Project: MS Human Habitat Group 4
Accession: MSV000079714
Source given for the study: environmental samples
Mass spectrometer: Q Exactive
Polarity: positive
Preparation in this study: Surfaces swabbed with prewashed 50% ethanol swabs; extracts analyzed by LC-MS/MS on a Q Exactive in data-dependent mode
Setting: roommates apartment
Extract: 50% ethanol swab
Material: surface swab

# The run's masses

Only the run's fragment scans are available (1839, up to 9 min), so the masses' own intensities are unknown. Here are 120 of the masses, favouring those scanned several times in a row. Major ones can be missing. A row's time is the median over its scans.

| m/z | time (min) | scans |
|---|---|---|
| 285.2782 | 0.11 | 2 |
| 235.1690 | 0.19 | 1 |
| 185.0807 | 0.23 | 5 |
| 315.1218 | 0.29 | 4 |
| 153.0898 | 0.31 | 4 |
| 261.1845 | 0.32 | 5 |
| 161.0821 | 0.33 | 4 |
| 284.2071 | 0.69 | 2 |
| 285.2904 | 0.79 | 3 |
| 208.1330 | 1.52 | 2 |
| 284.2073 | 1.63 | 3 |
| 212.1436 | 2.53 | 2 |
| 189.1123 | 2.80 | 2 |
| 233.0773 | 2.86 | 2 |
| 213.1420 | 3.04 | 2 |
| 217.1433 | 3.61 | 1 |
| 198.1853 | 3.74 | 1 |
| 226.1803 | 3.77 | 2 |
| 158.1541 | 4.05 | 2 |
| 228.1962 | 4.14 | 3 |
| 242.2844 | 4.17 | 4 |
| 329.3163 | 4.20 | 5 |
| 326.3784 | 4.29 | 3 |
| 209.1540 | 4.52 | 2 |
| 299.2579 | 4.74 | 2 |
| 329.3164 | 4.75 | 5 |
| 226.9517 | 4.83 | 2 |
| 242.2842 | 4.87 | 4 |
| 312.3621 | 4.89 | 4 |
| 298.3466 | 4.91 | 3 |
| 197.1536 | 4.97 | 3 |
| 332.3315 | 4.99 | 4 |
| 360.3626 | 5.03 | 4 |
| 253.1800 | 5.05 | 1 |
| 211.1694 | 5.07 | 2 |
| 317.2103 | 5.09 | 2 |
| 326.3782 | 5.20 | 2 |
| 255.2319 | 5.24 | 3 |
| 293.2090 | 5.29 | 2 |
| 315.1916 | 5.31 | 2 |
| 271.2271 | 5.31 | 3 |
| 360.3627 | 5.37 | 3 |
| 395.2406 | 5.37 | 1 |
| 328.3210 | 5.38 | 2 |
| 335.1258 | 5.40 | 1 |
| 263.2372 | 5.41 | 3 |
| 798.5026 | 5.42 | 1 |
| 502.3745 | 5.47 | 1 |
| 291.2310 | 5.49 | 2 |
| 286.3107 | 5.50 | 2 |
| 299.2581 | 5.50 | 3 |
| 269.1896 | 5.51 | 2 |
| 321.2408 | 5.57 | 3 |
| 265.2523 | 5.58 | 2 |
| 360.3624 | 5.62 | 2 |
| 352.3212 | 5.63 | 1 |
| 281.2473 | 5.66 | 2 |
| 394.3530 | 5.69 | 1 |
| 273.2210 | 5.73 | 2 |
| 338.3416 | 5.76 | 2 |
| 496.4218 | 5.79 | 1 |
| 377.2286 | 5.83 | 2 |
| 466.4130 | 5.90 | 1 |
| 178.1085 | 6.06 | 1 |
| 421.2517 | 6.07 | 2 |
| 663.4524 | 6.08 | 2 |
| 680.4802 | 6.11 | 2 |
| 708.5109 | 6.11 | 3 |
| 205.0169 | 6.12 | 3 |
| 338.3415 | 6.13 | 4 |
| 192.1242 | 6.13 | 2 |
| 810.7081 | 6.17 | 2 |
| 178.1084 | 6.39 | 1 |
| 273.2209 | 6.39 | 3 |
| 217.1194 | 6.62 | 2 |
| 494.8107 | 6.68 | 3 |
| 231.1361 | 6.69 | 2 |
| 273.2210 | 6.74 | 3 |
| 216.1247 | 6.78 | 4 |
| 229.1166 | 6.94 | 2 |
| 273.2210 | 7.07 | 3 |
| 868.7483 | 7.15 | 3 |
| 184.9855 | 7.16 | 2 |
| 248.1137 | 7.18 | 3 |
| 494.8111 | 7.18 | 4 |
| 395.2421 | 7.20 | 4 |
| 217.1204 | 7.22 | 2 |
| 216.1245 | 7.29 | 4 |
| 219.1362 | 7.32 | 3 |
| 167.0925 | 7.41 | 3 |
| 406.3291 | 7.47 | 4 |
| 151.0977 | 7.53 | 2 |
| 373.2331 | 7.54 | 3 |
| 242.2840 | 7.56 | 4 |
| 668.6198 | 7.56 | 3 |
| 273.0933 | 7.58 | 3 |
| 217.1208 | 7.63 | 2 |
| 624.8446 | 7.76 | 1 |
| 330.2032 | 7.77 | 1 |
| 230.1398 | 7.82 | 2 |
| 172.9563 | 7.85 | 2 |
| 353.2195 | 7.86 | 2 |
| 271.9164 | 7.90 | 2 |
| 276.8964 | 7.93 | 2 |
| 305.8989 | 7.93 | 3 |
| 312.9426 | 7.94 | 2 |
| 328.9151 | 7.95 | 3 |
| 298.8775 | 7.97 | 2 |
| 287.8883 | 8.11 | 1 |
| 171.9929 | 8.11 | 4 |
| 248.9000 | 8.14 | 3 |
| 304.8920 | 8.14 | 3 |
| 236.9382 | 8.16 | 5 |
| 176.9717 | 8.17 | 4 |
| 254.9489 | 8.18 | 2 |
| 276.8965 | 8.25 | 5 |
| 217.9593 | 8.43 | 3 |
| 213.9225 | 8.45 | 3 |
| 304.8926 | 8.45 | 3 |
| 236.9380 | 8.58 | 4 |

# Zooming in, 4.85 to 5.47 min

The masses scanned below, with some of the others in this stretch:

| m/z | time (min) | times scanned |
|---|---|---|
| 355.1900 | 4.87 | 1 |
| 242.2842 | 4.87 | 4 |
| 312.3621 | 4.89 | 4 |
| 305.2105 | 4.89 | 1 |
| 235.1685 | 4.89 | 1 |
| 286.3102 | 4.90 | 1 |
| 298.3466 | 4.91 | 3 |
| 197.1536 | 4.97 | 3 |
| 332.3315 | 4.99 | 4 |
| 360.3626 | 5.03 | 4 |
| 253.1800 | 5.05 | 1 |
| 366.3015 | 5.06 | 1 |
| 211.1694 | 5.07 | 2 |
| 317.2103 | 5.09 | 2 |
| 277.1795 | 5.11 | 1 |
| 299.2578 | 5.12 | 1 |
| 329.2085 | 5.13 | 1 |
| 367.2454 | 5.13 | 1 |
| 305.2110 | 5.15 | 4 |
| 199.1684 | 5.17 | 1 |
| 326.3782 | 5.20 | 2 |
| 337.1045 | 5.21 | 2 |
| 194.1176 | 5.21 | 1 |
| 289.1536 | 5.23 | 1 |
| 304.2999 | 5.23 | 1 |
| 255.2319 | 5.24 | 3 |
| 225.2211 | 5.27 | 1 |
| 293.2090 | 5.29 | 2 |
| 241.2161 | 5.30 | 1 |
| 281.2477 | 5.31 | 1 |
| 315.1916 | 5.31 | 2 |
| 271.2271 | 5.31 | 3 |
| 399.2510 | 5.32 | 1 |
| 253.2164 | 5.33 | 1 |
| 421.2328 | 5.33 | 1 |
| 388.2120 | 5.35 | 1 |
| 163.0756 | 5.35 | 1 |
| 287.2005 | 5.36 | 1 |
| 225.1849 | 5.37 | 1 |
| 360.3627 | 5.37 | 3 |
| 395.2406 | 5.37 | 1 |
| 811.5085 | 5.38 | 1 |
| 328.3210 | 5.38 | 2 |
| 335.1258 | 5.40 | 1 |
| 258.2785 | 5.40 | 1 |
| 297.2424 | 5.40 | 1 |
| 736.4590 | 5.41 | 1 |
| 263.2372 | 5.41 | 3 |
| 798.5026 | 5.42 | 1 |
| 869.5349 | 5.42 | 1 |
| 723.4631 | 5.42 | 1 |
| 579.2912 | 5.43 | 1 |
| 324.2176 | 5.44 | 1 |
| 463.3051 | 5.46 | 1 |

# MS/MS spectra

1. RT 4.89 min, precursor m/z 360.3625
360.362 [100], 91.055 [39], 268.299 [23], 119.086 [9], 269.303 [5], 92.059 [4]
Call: Ion formula C25H46N+; adduct and structure open. (p = 0.97). Class: Benzene and substituted derivatives. A better scan would help confirm this.
Peak assignments: 360.362 = C25H46N+ precursor; 119.086 = C9H11+; 91.055 = C7H7+

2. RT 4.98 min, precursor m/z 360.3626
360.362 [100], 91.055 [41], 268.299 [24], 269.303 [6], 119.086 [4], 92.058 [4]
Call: Ion formula C25H46N+; adduct and structure open. (p = 0.97). Class: Benzene and substituted derivatives. A better scan would help confirm this.
Peak assignments: 360.362 = C25H46N+ precursor; 119.086 = C9H11+; 91.055 = C7H7+

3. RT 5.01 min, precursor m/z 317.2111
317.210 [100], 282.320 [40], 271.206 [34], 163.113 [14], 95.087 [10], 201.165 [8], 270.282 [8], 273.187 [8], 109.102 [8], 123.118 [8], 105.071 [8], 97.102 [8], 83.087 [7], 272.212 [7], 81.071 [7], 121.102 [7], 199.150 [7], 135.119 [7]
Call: Low-mass fragments fit 123.118 C9H15+, 121.102 C9H13+, 109.102 C8H13+, 97.102 C7H13+, 95.087 C7H11+, 81.071 C6H9+.

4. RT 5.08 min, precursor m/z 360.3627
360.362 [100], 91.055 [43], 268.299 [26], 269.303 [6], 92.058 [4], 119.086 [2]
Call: Ion formula C25H46N+; adduct and structure open. (p = 0.97). Class: Benzene and substituted derivatives. A better scan would help confirm this.
Peak assignments: 360.362 = C25H46N+ precursor; 91.055 = C7H7+

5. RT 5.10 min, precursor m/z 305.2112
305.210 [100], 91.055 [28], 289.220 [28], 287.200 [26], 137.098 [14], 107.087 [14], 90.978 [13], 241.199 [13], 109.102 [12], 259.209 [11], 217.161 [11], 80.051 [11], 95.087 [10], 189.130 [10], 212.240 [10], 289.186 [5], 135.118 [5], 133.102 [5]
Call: Low-mass fragments fit 135.118 C10H15+, 133.102 C10H13+, 91.055 C7H7+. Often a marker: 91.055 (benzyl or tropylium); isomers are possible.

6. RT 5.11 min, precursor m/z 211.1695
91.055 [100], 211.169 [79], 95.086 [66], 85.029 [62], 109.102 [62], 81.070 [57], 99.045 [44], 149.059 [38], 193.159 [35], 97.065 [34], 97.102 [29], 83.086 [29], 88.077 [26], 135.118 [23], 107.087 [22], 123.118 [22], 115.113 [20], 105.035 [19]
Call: Ion C13H23O2+, likely [M+H]+ of C13H22O2; structure open. (p = 0.82).
Peak assignments: 211.169 = C13H23O2+ precursor; 193.159 = C13H21O+ (loss of H2O); 115.113 = C7H15O+ (loss of C6H8O); 109.102 = C8H13+; 107.087 = C8H11+; 99.045 = C5H7O2+; 97.102 = C7H13+; 97.065 = C6H9O+; 95.086 = C7H11+; 91.055 = C7H7+; 85.029 = C4H5O2+; 83.086 = C6H11+; 81.070 = C6H9+

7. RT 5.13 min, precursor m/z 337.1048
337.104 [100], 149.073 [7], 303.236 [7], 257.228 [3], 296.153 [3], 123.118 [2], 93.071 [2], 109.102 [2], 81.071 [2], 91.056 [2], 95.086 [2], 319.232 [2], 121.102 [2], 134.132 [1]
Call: Ion formula probably C18H18NaO5+. A better scan would help confirm this.

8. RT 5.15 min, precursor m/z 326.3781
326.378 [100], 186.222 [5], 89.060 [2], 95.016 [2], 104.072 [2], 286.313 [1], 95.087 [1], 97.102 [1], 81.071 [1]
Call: [M]+ of C22H48N; a weak lead is Didecyl-dimethylammonium, CCCCCCCCCC[N+](C)(C)CCCCCCCCCC or something close to it.

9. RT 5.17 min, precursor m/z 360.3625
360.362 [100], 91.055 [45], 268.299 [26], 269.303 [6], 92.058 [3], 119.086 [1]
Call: [M]+ of C25H46N; a weak lead is Cetalkonium, CCCCCCCCCCCCCCCC[N+](C)(C)Cc1ccccc1 or something close to it. (p = 0.58). Class: Benzene and substituted derivatives.
Peak assignments: 360.362 = C25H46N+ precursor; 91.055 = C7H7+

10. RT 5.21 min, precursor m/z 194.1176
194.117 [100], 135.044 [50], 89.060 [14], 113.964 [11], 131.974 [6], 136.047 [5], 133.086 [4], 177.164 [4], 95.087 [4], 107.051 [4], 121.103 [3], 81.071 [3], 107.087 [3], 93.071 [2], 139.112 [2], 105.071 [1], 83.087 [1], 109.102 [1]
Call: Ion formula C11H16NO2+; adduct and structure open. A better scan would help confirm this. (p = 0.96).
Peak assignments: 194.117 = C11H16NO2+ precursor; 139.112 = C9H15O+ (loss of C2HNO); 135.044 = C8H7O2+ (loss of C3H9N); 95.087 = C7H11+ (loss of C4H5NO2); 93.071 = C7H9+; 81.071 = C6H9+

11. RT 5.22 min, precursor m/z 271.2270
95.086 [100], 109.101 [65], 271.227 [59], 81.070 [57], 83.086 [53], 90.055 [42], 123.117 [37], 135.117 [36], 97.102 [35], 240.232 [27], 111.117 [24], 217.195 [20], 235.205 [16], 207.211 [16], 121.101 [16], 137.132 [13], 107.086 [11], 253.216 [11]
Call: Ion C16H31O3+, likely [M+H]+ of C16H30O3; structure open. (p = 0.89).
Peak assignments: 271.227 = C16H31O3+ precursor; 253.216 = C16H29O2+ (loss of H2O); 207.211 = C15H27+ (loss of CH2O2 + H2O); 137.132 = C10H17+; 135.117 = C10H15+; 123.117 = C9H15+; 121.101 = C9H13+; 111.117 = C8H15+; 109.101 = C8H13+; 107.086 = C8H11+; 97.102 = C7H13+; 95.086 = C7H11+; 83.086 = C6H11+; 81.070 = C6H9+

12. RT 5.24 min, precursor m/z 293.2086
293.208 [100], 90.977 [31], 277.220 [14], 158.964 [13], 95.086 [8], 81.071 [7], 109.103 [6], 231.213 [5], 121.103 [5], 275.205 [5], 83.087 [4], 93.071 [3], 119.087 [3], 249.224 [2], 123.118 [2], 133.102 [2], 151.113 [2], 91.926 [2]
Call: Elutes with scan 11, and together they fit one molecule, C16H30O3, as [M+H]+ there and [M+Na]+ here. That would make the ion C16H30NaO3+.

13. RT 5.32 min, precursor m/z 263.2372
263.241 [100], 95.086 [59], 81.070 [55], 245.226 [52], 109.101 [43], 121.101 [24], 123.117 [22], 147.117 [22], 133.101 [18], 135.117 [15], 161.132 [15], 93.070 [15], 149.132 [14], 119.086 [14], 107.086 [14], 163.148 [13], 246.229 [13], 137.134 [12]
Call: Low-mass fragments fit 163.148 C12H19+, 149.132 C11H17+, 147.117 C11H15+, 135.117 C10H15+, 133.101 C10H13+, 123.117 C9H15+, 121.101 C9H13+, 119.086 C9H11+, 109.101 C8H13+, 107.086 C8H11+, 95.086 C7H11+, 93.070 C7H9+, 81.070 C6H9+.

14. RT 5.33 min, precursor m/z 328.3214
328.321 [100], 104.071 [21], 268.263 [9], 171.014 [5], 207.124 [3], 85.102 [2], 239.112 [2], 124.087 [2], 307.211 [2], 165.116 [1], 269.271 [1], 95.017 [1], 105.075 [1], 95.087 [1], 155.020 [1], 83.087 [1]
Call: Ion C20H42NO2+, likely [M+H]+ of C20H41NO2; structure open. (p = 0.71).
Peak assignments: 328.321 = C20H42NO2+ precursor; 104.071 = C4H10NO2+; 95.087 = C7H11+; 85.102 = C6H13+

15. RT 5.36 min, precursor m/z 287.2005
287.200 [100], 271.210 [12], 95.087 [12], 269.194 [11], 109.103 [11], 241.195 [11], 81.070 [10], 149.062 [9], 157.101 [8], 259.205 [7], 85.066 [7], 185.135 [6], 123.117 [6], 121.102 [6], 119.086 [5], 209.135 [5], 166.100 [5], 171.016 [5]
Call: Ion formula C19H27O2+; adduct and structure open. May be an in-source fragment.

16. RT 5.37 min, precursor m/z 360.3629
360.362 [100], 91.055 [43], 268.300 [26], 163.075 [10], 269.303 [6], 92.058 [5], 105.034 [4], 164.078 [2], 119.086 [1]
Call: [M]+ of C25H46N; a weak lead is Cetalkonium, CCCCCCCCCCCCCCCC[N+](C)(C)Cc1ccccc1 or something close to it. (p = 0.56). Class: Benzene and substituted derivatives.
Peak assignments: 360.362 = C25H46N+ precursor; 268.300 = C18H38N+ (loss of C7H8); 91.055 = C7H7+

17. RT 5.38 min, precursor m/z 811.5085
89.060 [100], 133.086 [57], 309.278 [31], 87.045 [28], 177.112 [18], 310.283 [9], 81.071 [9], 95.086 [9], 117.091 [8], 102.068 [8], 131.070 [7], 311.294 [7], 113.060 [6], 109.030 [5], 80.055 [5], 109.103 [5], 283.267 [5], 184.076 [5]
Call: Low-mass fragments fit 113.060 C6H9O2+, 95.086 C7H11+, 89.060 C4H9O2+, 87.045 C4H7O2+, 81.071 C6H9+. Often a marker: 89.060 (polyethylene glycol unit); isomers are possible.

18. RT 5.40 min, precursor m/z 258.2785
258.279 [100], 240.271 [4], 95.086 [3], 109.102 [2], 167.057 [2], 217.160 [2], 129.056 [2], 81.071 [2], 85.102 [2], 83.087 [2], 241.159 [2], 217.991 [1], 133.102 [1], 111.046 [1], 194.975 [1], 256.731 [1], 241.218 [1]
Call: Ion formula probably C16H36NO+.

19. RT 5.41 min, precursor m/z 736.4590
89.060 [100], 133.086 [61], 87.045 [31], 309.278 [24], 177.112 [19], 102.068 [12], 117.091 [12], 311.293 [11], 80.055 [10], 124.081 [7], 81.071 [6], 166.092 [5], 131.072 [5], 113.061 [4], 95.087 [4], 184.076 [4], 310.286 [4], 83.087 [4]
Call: Low-mass fragments fit 89.060 C4H9O2+, 87.045 C4H7O2+. Often a marker: 89.060 (polyethylene glycol unit); isomers are possible.

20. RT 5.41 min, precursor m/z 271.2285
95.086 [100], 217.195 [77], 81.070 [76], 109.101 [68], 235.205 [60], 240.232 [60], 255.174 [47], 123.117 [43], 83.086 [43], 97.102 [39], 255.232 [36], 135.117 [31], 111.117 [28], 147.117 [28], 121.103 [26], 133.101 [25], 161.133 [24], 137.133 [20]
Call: Low-mass fragments fit 137.133 C10H17+, 123.117 C9H15+, 111.117 C8H15+, 109.101 C8H13+, 97.102 C7H13+, 95.086 C7H11+, 83.086 C6H11+, 81.070 C6H9+.

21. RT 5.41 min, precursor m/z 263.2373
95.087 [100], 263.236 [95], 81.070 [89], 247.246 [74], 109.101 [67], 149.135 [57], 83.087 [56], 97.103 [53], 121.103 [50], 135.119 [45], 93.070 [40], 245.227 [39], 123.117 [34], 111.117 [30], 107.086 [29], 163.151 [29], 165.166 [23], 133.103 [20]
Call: Ion formula C18H31O+; adduct and structure open.

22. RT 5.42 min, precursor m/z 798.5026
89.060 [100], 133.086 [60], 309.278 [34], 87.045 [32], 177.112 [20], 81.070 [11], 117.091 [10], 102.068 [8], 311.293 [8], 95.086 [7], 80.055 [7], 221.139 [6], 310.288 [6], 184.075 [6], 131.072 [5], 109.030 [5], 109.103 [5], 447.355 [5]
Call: Low-mass fragments fit 95.086 C7H11+, 89.060 C4H9O2+, 87.045 C4H7O2+, 81.070 C6H9+. Often a marker: 89.060 (polyethylene glycol unit); isomers are possible.

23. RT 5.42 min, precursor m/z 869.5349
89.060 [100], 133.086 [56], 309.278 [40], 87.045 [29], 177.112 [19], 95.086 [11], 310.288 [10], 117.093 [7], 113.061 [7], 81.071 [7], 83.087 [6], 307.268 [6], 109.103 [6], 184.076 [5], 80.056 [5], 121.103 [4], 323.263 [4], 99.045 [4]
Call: Low-mass fragments fit 95.086 C7H11+, 89.060 C4H9O2+, 87.045 C4H7O2+. Often a marker: 89.060 (polyethylene glycol unit); isomers are possible.

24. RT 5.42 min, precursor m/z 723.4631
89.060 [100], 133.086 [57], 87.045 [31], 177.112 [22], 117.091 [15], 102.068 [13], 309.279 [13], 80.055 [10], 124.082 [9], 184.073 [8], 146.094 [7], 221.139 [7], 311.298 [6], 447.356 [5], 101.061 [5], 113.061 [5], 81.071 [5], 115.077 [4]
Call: Low-mass fragments fit 89.060 C4H9O2+, 87.045 C4H7O2+. Often a marker: 89.060 (polyethylene glycol unit); isomers are possible. Tentative formulas, best first: C35H67N2O13+, score 0.11.

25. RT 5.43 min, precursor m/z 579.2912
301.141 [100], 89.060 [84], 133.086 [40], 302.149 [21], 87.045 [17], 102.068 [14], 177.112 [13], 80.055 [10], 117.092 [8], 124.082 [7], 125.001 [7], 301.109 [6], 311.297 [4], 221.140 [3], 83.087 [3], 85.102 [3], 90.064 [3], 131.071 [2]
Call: Low-mass fragments fit 89.060 C4H9O2+, 87.045 C4H7O2+. Often a marker: 89.060 (polyethylene glycol unit); isomers are possible. Tentative formulas, best first: C29H43N2O10+, score 0.24.

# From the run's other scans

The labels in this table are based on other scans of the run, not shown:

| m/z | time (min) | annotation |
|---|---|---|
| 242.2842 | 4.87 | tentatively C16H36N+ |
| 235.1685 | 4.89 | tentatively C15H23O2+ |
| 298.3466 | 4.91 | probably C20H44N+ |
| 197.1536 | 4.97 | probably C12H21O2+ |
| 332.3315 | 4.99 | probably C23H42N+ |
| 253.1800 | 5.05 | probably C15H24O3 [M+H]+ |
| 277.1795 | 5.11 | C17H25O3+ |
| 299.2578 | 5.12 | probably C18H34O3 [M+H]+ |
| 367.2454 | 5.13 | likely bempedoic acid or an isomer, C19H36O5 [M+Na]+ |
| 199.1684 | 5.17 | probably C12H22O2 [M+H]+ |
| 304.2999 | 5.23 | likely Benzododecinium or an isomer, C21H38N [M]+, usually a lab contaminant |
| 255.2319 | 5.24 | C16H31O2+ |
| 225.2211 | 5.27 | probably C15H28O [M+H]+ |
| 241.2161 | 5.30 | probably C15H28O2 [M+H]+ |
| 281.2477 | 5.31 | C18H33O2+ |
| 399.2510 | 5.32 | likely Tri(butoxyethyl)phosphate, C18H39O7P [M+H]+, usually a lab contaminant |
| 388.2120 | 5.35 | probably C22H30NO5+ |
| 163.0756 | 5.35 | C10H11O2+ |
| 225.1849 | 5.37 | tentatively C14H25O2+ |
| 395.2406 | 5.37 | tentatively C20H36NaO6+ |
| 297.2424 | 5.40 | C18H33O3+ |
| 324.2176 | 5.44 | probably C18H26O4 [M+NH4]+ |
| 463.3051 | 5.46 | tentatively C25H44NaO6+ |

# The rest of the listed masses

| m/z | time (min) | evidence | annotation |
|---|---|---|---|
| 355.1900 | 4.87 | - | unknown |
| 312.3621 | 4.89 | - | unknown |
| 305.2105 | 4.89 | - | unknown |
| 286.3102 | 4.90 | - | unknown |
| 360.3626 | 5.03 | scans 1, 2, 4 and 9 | tentatively Cetalkonium or an isomer, C25H46N [M]+, usually a lab contaminant |
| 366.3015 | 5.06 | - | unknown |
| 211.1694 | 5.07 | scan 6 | probably C13H22O2 [M+H]+ |
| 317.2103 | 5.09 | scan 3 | unknown |
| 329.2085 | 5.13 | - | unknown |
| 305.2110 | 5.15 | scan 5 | unknown |
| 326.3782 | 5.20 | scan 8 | tentatively Didecyl-dimethylammonium or an isomer, C22H48N [M]+, usually a lab contaminant |
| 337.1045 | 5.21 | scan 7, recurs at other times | tentatively C18H18NaO5+ (perhaps background, or a peak's tail) |
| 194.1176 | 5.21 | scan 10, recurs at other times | probably C11H16NO2+ (perhaps background, or a peak's tail) |
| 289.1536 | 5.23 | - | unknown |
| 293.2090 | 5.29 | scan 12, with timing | probably [M+Na]+ of the molecule that gives 271.2271 (C16H30O3) |
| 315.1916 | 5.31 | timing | probably [M+2Na-H]+ of the molecule that gives 271.2271 (C16H30O3) |
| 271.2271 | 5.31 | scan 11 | probably C16H30O3 [M+H]+ |
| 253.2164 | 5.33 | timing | probably [M+H-H2O]+ of the molecule that gives 271.2271 (C16H30O3) |
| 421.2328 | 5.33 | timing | probably [M+Na]+ of the molecule that gives 399.2510 (likely Tri(butoxyethyl)phosphate), usually a lab contaminant |
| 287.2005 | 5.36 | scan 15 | probably C19H27O2+ |
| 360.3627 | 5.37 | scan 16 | tentatively Cetalkonium or an isomer, C25H46N [M]+, usually a lab contaminant |
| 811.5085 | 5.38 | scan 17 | unknown |
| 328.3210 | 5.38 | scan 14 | probably C20H41NO2 [M+H]+ |
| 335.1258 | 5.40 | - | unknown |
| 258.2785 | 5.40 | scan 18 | tentatively C16H36NO+ |
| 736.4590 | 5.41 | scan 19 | unknown |
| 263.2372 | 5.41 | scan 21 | probably C18H31O+ |
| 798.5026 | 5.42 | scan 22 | unknown |
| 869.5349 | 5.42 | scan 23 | unknown |
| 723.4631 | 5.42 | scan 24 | unknown |
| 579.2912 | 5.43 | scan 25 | unknown |

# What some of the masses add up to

- At 5.31 min, 4 masses probably come from one molecule, C16H30O3: 271.2271 [M+H]+, 293.2090 [M+Na]+, 253.2164 [M+H-H2O]+ and 315.1916 [M+2Na-H]+.
- At 5.32 min, 2 masses probably come from one molecule, likely Tri(butoxyethyl)phosphate (C18H39O7P), usually a lab contaminant: 399.2510 [M+H]+ and 421.2328 [M+Na]+.